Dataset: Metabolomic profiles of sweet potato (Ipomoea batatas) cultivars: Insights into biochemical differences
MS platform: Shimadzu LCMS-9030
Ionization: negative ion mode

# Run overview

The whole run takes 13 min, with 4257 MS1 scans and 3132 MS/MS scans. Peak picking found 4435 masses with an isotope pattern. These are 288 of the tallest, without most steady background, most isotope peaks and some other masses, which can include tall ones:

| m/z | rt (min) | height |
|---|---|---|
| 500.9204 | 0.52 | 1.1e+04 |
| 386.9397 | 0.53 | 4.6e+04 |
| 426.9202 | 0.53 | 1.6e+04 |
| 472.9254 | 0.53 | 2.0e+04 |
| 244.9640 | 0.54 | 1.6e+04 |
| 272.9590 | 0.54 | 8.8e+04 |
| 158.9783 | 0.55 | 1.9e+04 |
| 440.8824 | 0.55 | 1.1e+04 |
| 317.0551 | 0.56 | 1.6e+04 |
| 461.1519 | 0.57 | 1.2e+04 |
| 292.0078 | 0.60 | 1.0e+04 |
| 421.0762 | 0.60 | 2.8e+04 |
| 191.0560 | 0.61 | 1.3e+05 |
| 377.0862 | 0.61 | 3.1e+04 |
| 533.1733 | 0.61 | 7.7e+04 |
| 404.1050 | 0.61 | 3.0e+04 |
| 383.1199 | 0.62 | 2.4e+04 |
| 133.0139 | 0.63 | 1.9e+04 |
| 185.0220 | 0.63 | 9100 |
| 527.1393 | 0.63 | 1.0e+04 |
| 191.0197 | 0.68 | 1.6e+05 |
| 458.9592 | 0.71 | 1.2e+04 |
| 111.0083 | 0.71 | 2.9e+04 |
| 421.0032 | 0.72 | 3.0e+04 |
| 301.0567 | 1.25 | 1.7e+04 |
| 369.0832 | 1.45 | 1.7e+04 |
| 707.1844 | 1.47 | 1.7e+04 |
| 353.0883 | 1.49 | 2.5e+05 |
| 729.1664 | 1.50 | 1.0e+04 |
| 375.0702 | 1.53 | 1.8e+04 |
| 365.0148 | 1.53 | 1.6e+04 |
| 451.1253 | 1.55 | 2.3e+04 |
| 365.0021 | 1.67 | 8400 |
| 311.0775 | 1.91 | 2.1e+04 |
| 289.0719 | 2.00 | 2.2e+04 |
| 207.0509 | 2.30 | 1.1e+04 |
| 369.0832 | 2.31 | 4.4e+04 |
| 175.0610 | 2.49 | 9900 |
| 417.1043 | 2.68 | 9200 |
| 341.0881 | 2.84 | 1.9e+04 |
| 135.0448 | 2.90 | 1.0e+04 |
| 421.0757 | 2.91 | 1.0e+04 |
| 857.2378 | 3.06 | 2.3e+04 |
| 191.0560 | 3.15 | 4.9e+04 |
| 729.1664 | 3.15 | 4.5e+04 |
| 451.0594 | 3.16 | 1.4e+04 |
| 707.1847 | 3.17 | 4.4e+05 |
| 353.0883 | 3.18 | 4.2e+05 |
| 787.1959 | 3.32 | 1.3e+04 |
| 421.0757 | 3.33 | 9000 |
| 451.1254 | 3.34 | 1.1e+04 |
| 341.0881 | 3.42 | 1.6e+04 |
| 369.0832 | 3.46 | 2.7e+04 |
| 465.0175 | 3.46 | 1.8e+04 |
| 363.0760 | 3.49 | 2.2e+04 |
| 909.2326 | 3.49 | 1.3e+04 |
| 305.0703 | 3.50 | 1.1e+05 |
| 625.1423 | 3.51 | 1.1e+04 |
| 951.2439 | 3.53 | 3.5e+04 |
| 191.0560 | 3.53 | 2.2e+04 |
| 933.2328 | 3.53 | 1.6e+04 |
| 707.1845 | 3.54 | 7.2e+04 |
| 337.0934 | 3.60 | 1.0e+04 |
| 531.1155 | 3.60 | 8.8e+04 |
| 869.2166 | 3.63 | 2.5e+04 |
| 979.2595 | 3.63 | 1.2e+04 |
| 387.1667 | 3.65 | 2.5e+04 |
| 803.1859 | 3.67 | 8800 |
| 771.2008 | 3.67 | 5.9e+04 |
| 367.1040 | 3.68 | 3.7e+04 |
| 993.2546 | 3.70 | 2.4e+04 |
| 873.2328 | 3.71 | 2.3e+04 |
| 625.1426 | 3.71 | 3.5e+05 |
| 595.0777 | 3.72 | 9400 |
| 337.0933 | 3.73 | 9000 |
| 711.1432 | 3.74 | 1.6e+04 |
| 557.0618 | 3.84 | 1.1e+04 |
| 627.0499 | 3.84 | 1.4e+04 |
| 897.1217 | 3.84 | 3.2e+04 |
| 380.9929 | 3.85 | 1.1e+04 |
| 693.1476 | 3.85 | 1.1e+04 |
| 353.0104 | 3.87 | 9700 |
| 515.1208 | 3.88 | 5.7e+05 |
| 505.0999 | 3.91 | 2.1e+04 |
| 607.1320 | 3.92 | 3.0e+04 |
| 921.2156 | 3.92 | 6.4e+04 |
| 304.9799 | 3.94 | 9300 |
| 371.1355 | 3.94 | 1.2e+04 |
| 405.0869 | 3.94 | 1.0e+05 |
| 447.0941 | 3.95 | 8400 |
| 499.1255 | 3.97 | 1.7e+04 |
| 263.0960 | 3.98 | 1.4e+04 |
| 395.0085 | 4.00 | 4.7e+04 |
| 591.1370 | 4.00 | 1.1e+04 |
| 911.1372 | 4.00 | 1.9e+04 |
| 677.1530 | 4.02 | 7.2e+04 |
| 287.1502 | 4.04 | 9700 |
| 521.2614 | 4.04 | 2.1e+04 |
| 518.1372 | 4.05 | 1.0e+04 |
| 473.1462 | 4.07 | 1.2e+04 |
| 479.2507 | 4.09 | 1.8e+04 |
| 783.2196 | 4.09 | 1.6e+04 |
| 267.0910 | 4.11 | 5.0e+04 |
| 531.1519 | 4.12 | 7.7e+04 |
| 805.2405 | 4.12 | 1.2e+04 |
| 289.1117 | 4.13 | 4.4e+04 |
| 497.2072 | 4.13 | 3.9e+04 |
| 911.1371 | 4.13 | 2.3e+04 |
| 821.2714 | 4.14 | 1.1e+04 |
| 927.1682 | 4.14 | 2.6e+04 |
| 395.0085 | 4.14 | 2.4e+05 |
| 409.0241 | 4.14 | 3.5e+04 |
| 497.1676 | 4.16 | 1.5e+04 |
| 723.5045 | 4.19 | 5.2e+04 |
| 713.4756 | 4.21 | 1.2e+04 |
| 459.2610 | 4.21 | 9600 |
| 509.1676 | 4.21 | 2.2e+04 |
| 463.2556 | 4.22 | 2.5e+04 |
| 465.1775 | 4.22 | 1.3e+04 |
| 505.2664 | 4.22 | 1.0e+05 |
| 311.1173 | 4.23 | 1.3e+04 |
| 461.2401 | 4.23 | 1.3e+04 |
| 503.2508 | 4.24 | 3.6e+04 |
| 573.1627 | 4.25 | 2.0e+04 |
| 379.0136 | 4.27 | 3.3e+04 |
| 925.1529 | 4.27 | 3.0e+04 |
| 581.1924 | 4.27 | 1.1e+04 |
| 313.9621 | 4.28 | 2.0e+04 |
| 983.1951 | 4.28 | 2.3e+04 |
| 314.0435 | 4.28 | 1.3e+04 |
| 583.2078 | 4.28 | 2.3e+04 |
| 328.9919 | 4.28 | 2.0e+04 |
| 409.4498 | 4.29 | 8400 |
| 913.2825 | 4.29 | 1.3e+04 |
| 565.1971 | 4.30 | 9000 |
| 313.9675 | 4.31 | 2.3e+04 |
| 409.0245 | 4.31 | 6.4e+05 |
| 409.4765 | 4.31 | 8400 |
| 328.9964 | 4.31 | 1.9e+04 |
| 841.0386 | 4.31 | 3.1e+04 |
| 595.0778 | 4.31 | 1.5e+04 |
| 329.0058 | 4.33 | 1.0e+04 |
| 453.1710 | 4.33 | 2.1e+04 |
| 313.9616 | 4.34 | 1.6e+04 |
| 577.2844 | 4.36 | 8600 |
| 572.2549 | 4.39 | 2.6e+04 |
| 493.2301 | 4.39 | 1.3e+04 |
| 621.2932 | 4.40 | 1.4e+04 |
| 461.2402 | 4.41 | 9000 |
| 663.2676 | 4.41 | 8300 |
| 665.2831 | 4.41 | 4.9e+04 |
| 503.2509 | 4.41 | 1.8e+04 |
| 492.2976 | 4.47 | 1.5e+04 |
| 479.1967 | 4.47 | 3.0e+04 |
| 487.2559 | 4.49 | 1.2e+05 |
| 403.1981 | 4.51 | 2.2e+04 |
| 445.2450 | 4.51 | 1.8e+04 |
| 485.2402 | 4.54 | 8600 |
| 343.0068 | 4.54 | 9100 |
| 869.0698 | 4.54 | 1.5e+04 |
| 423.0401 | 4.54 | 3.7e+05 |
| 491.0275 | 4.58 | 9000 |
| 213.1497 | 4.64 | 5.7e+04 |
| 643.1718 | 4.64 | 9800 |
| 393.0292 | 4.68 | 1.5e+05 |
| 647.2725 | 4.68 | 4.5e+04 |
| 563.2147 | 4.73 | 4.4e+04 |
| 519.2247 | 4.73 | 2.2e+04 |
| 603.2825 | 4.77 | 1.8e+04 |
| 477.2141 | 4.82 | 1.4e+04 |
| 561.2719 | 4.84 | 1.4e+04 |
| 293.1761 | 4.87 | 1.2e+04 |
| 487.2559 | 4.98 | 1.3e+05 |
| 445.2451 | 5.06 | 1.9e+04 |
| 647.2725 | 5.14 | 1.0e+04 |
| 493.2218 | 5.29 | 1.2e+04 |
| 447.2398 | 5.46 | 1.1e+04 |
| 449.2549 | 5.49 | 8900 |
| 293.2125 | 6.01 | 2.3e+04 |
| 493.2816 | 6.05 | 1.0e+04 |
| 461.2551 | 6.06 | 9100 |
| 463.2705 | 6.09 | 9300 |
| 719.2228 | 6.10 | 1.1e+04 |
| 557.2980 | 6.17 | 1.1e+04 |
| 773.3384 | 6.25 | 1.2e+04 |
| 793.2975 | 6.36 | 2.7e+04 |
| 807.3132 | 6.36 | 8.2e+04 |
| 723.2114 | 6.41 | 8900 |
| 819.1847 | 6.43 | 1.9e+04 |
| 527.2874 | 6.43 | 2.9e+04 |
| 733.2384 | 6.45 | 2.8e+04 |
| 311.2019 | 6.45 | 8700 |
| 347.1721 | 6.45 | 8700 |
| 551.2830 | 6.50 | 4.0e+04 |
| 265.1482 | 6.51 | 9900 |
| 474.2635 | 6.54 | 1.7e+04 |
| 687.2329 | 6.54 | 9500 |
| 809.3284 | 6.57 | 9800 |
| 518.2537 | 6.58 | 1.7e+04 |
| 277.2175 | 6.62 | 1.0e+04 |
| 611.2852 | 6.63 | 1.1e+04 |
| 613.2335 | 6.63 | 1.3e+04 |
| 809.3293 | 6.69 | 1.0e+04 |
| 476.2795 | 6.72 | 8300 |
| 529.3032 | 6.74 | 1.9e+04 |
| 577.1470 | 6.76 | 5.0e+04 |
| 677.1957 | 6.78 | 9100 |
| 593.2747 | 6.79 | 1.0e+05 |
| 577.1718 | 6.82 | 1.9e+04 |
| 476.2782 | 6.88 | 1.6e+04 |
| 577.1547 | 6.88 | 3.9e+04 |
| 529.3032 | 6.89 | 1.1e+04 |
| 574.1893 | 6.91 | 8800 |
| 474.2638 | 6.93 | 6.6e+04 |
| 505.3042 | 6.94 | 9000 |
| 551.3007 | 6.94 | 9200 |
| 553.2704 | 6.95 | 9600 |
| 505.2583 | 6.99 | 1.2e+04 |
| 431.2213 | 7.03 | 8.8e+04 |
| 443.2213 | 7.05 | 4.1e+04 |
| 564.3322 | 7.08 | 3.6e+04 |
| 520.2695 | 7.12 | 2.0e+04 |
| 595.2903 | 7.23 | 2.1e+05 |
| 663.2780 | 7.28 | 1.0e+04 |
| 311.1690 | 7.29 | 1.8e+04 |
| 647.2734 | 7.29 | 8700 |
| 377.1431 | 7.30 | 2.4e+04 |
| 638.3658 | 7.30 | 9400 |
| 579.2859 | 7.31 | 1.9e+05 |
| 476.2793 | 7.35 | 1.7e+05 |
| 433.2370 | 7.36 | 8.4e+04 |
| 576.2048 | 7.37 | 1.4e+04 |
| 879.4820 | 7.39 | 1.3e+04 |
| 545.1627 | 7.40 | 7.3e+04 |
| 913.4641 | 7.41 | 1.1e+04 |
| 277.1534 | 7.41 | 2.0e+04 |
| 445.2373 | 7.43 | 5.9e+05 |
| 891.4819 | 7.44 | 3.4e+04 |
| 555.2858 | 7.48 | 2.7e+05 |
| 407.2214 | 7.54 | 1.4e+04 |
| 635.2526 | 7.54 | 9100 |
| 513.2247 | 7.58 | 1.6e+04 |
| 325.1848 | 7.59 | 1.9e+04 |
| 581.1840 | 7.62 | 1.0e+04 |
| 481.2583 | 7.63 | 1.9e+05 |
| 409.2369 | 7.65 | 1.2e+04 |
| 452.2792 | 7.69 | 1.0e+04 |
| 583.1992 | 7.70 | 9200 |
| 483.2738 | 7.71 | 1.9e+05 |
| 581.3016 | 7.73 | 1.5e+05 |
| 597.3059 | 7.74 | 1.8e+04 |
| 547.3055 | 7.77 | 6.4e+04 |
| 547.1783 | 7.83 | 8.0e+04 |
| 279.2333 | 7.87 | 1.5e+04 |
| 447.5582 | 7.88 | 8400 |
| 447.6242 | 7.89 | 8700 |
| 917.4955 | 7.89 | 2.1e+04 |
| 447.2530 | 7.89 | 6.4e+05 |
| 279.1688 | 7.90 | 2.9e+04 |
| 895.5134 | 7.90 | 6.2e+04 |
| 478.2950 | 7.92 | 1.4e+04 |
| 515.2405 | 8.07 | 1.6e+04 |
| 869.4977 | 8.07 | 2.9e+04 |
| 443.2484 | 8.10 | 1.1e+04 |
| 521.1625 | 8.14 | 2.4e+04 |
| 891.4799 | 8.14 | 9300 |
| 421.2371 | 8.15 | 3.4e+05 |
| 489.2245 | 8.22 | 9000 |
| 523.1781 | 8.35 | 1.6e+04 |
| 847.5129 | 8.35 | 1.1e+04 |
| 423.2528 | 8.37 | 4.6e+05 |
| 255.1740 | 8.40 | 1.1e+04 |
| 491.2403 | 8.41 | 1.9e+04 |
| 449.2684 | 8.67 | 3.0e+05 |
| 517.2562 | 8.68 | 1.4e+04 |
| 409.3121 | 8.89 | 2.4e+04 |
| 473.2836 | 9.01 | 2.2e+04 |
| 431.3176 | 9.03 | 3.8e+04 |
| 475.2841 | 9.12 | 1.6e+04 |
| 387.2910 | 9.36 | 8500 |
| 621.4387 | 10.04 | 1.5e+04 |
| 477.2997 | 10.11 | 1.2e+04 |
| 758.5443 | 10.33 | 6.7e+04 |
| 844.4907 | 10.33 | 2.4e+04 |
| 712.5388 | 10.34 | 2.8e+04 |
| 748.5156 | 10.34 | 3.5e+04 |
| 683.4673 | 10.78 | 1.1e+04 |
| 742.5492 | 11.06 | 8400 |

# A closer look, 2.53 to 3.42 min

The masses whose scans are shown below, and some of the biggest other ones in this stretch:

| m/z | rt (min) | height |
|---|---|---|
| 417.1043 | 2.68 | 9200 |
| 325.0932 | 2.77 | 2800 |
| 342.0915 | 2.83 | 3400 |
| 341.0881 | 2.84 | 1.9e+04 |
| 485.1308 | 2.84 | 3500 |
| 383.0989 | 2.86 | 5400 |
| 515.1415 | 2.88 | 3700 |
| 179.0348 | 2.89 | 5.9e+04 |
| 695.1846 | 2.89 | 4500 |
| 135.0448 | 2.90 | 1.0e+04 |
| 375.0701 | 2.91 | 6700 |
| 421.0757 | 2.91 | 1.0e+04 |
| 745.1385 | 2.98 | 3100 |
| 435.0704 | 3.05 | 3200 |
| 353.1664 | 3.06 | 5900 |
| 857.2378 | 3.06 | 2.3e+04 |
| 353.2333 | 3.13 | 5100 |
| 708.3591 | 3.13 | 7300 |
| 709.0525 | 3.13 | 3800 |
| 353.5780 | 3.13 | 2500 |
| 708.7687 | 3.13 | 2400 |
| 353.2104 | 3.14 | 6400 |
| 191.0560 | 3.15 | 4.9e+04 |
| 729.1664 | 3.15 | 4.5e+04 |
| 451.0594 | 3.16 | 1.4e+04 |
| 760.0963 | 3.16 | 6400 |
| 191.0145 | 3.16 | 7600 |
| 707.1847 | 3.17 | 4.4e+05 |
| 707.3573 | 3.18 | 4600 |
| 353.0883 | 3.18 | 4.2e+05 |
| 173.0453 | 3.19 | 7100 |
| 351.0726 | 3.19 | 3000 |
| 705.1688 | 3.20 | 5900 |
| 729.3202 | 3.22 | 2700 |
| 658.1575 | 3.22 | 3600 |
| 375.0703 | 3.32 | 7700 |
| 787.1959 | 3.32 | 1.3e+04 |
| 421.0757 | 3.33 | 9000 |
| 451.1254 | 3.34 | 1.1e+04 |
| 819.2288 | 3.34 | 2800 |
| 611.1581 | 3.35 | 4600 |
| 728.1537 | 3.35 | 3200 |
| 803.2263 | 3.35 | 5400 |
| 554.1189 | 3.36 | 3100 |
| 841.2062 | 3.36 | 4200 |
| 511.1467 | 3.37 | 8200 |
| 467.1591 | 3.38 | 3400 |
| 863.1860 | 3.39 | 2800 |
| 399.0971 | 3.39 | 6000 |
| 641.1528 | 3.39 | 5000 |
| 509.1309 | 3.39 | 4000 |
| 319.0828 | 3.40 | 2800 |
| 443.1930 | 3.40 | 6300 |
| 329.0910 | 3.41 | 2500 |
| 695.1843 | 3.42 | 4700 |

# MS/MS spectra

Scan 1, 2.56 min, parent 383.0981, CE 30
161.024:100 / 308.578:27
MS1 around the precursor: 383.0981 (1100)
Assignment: Likely formula C17H20O10 ([M-H]-, ion C17H19O10-). A better scan would help confirm this. Estimated probability 0.78.
Peak formulas, by exact mass:
- 161.024: C9H5O3-

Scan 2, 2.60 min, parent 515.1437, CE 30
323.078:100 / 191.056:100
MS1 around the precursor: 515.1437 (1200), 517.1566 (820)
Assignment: Tentative composition C22H27O14-. Estimated probability 0.78.
Peak formulas, by exact mass:
- 323.078: C15H15O8-
- 191.056: C7H11O6-

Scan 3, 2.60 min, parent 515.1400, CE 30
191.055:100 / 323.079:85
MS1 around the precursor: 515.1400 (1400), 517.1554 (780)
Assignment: Tentative composition C22H27O14-. Estimated probability 0.79.
Peak formulas, by exact mass:
- 323.079: C15H15O8-
- 191.055: C7H11O6-

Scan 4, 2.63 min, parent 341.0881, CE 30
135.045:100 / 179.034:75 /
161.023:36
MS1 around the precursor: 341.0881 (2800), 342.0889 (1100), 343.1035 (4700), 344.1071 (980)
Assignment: [M-H]- of C15H18O9; probably Caffeic acid hexoside, O=C(C=Cc1ccc(O)c(O)c1)OC1OC(CO)C(O)C(O)C1O or a near isomer. Estimated probability 0.81.
Candidates for C15H18O9 [M-H]-, with the chance of each:
- Caffeic acid hexoside, O=C(C=Cc1ccc(O)c(O)c1)OC1OC(CO)C(O)C(O)C1O (0.13)
- O=C(C=Cc1ccc(O)c(O)c1)OC1C(O)C(O)C(O)C(O)C1O (0.05)
- O=CC(OC(=O)C=Cc1ccc(O)c(O)c1)C(O)C(O)C(O)CO (0.05)
- Glucocaffeic acid, O=C(O)C=Cc1ccc(OC2OC(CO)C(O)C(O)C2O)c(O)c1 (0.04)
- Caffeic acid 3-glucoside, O=C(O)C=Cc1ccc(O)c(OC2OC(CO)C(O)C(O)C2O)c1 (0.03)
- something else (0.70)
Peak formulas, by exact mass:
- 179.034: C9H7O4-
- 135.045: C8H7O2-

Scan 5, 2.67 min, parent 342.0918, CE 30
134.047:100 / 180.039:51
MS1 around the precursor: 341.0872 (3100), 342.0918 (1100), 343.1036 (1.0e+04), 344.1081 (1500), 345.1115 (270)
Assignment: The ion is C15H17O9-. The selected precursor is its M+1 isotope peak.

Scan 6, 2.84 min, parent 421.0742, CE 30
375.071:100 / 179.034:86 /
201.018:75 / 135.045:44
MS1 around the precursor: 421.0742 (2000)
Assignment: Tentative composition C17H18NaO11-. This ion alone may not settle the call.

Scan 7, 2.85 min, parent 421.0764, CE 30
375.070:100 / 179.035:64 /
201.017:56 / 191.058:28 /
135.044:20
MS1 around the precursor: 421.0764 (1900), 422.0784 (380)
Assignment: Tentative composition C17H18NaO11-. This ion alone may not settle the call. Estimated probability 0.83.
Peak formulas, by exact mass:
- 375.070: C16H16NaO9- loss of CH2O2
- 201.017: C9H6NaO4-
- 179.035: C9H7O4-
- 135.044: C8H7O2-

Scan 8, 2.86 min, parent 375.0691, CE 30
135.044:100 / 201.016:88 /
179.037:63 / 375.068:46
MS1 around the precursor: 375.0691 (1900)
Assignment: Elutes with scan 7, whose fragments include this mass, so it may be a piece broken off in the ion source. Going by this scan only: Tentatively Chlorogenic Acid, O=C(C=Cc1ccc(O)c(O)c1)OC1CC(O)(C(=O)O)CC(O)C1O or a related isomer (C16H18O9, [M+Na-2H]-). This ion alone may not settle the call. Estimated probability 0.69.
Peak formulas, by exact mass:
- 375.068: precursor
- 201.016: C9H6NaO4-
- 135.044: C8H7O2-

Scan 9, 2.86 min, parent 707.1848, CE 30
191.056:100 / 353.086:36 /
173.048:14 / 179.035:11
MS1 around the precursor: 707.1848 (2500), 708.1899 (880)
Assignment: The ion is C32H35O18-. Estimated probability 0.99.
Peak formulas, by exact mass:
- 353.086: C16H17O9-
- 191.056: C7H11O6-
- 179.035: C9H7O4-

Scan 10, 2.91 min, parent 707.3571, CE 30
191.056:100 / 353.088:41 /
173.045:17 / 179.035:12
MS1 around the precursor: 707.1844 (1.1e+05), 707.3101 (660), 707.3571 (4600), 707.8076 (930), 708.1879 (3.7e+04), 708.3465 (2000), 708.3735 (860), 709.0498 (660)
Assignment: Tentative formulas, best first: C39H51N2O10-, score 0.14. The spectrum may be mixed.

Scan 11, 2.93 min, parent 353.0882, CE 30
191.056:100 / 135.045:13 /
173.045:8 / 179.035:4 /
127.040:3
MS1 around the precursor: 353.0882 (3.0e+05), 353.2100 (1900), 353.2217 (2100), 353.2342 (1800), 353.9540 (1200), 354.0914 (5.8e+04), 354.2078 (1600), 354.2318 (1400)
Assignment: Chlorogenic Acid, C16H18O9, [M-H]-, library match (level 2). SMILES c1c(C=CC(=O)OC2CC(O)(C(=O)O)CC(O)C2O)ccc(O)c1O.
Peak formulas, by exact mass:
- 191.056: C7H11O6- quinate
- 173.045: C7H9O5- from *C1CC(O)(C(=O)O)CC(O)C1O
- 135.045: C8H7O2- from *C=Cc1ccc(O)c(O)c1
- 127.040: C6H7O3-

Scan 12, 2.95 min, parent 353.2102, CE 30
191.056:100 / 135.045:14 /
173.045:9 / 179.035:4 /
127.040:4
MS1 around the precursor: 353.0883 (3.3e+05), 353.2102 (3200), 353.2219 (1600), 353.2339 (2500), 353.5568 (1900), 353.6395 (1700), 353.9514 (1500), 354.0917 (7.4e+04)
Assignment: Tentative formulas, best first: C16H34O6P-, score 0.86. The first would be C16H35O6P as [M-H]-. The spectrum may be mixed.

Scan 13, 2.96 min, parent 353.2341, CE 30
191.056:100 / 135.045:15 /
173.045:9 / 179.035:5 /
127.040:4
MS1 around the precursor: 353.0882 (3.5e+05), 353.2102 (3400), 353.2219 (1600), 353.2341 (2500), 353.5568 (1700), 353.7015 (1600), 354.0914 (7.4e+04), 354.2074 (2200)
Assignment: The ion is C20H33O5-. Much of the strong signal is not assigned to this ion. The spectrum may be mixed.

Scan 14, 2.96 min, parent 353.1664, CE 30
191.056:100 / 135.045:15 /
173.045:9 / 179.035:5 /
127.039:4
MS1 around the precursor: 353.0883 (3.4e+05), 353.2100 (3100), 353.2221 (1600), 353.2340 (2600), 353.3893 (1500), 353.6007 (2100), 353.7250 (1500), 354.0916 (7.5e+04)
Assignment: Tentative formulas, best first: C15H29O7S-, score 0.34. The spectrum may be mixed.

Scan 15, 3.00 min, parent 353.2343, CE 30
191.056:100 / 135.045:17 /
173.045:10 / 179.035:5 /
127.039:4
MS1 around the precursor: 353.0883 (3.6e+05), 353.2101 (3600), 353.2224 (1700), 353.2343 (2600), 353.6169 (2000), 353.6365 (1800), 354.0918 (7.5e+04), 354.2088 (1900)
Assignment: The ion is C20H33O5-. Much of the strong signal is not assigned to this ion. The spectrum may be mixed.

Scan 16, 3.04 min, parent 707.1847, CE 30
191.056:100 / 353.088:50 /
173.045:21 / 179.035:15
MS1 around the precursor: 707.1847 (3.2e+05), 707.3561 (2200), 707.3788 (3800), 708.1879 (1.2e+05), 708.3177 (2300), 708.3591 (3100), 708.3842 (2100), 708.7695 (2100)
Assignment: Comes out with scan 11, and the two masses fit one molecule, C16H18O9, as [M-H]- there and [2M-H]- here. So this ion is probably C32H35O18-.
Peak formulas, by exact mass:
- 353.088: C16H17O9-
- 191.056: C7H11O6-
- 179.035: C9H7O4-
- 173.045: C7H9O5-

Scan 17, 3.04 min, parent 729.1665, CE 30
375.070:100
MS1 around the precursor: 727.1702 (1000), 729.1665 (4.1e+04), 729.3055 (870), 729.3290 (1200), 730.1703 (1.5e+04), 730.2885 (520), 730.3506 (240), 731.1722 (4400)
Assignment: Elutes with scan 11, and together they fit one molecule, C16H18O9, as [M-H]- there and [2M+Na-2H]- here. So this ion is probably C32H34NaO18-.

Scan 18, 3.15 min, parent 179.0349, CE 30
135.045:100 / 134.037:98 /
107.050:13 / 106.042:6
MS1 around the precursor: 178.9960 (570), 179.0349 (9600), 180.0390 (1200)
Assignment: [M-H]- of C9H8O4; probably Caffeic acid, O=C(O)C=Cc1ccc(O)c(O)c1 or a near isomer. Estimated probability 0.84.
Candidates for C9H8O4 [M-H]-, with the chance of each:
- Caffeic acid, O=C(O)C=Cc1ccc(O)c(O)c1 (0.37)
- something else (0.63)
Peak formulas, by exact mass:
- 135.045: C8H7O2- loss of CO2
- 134.037: C8H6O2-•
- 107.050: C7H7O- loss of C2O3

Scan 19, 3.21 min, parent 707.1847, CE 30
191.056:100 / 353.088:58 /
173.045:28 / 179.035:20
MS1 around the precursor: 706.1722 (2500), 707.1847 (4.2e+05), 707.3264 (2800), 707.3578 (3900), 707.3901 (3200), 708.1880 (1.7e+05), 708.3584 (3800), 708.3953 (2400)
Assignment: This mass peaks at the same time as that of scan 11, and together they fit one molecule, C16H18O9, as [M-H]- there and [2M-H]- here. So this ion is probably C32H35O18-.
Peak formulas, by exact mass:
- 353.088: C16H17O9-
- 191.056: C7H11O6-
- 179.035: C9H7O4-
- 173.045: C7H9O5-

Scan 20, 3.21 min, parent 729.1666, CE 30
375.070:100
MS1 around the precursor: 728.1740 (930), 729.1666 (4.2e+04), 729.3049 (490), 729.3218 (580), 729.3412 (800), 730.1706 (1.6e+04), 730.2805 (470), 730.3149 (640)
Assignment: This mass peaks at the same time as that of scan 11, and the two masses fit one molecule, C16H18O9, as [M-H]- there and [2M+Na-2H]- here. That would make the ion C32H34NaO18-.

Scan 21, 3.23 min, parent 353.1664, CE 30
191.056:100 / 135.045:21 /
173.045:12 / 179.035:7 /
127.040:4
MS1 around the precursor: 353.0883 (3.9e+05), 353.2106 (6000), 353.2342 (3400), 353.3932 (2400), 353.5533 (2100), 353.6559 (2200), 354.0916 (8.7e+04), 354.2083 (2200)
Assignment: Tentative formulas, best first: C15H29O7S-, score 0.17. The spectrum may be mixed.

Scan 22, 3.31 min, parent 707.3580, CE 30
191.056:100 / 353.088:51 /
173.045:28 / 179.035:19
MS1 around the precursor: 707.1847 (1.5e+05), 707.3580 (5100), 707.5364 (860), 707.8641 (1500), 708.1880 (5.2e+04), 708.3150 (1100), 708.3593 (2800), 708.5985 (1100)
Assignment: Tentative formulas, best first: C37H56O11P-, score 0.67. The first would be C37H57O11P as [M-H]-. Under C37H56O11P-: fragment formulas: 191.056 C7H11O6-, 179.035 C9H7O4-, 173.045 C7H9O5-. The spectrum may be mixed.

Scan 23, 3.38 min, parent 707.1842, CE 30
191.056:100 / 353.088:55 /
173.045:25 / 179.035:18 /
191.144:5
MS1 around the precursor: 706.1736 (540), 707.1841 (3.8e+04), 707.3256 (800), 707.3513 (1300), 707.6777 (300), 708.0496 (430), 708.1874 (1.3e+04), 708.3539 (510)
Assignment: This mass peaks at the same time as that of scan 11, and together they fit one molecule, C16H18O9, as [M-H]- there and [2M-H]- here. That would make the ion C32H35O18-.
Peak formulas, by exact mass:
- 353.088: C16H17O9-
- 191.144: C13H19O-
- 191.056: C7H11O6-
- 179.035: C9H7O4-
- 173.045: C7H9O5-

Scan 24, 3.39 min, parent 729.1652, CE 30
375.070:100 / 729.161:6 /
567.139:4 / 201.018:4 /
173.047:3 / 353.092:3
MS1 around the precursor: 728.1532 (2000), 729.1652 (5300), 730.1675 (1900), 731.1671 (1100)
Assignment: This mass peaks at the same time as that of scan 11, and together they fit one molecule, C16H18O9, as [M-H]- there and [2M+Na-2H]- here. That would make the ion C32H34NaO18-.

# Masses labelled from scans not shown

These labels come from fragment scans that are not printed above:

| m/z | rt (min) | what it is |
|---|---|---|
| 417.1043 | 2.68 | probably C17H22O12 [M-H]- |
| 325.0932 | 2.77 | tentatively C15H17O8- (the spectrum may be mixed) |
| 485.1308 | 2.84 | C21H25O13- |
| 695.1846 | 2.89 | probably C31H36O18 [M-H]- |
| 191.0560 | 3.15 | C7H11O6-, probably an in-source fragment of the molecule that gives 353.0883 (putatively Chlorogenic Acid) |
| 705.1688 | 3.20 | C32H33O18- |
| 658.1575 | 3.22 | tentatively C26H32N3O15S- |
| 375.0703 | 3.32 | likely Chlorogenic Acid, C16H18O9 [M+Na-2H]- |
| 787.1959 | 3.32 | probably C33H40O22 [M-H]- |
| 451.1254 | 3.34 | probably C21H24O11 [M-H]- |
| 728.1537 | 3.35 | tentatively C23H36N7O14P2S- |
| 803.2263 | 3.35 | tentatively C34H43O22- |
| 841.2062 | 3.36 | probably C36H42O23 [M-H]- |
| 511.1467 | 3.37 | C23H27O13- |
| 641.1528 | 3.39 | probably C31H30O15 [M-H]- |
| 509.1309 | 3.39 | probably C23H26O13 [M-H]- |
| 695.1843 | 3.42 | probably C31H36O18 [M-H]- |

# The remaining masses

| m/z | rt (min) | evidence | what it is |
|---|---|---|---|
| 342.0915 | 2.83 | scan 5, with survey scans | probably an isotope peak of 341.0881 |
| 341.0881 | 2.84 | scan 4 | likely Caffeic acid hexoside or an isomer, C15H18O9 [M-H]- |
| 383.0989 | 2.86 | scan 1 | probably C17H20O10 [M-H]- |
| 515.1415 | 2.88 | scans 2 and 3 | tentatively C22H27O14- |
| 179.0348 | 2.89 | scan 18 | likely Caffeic acid or an isomer, C9H8O4 [M-H]- |
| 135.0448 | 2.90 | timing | probably an in-source fragment of the molecule that gives 179.0348 (likely Caffeic acid or an isomer) |
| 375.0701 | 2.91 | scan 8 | tentatively Chlorogenic Acid or an isomer, C16H18O9 [M+Na-2H]- |
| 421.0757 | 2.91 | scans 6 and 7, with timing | probably [M-H+HCOONa]- of the molecule that gives 375.0701 (tentatively Chlorogenic Acid or an isomer) |
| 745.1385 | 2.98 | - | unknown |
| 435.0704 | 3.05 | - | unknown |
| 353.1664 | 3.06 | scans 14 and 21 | unknown |
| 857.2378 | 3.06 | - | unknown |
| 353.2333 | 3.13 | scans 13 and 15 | probably C20H33O5- (the spectrum may be mixed) |
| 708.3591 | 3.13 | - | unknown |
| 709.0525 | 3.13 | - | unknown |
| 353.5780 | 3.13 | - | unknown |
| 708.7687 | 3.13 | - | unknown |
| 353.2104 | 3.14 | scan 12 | unknown |
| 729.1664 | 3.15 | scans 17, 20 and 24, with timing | probably [2M+Na-2H]- of the molecule that gives 353.0883 (putatively Chlorogenic Acid) |
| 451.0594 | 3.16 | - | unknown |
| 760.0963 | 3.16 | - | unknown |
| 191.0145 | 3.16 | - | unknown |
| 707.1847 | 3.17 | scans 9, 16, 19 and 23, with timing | probably [2M-H]- of the molecule that gives 353.0883 (putatively Chlorogenic Acid) |
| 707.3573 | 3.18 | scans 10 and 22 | unknown |
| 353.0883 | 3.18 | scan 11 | putatively Chlorogenic Acid, C16H18O9 [M-H]- |
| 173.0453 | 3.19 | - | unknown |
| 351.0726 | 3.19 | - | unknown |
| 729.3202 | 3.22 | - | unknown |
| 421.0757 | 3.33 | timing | probably [M-H+HCOONa]- of the molecule that gives 375.0703 (likely Chlorogenic Acid) |
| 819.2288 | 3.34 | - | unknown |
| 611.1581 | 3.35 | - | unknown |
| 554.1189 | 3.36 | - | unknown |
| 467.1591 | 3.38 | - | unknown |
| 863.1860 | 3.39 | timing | probably [M+Na-2H]- of the molecule that gives 841.2062 (C36H42O23) |
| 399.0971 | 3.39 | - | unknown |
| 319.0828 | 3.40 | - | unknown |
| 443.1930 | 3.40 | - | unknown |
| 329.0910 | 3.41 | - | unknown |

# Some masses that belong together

- At 2.89 min, 2 masses probably come from one molecule, likely Caffeic acid or an isomer (C9H8O4): 179.0348 [M-H]- and 135.0448 fragment.
- At 2.91 min, 2 masses probably come from one molecule, tentatively Chlorogenic Acid or an isomer (C16H18O9): 375.0701 [M+Na-2H]- and 421.0757 [M-H+HCOONa]-.
- At 3.18 min, 4 masses probably come from one molecule, putatively Chlorogenic Acid (C16H18O9): 353.0883 [M-H]-, 707.1847 [2M-H]-, 729.1664 [2M+Na-2H]- and 191.0560 fragment.
- At 3.32 min, 2 masses probably come from one molecule, likely Chlorogenic Acid (C16H18O9): 375.0703 [M+Na-2H]- and 421.0757 [M-H+HCOONa]-.
- At 3.36 min, 2 masses probably come from one molecule, C36H42O23: 841.2062 [M-H]- and 863.1860 [M+Na-2H]-.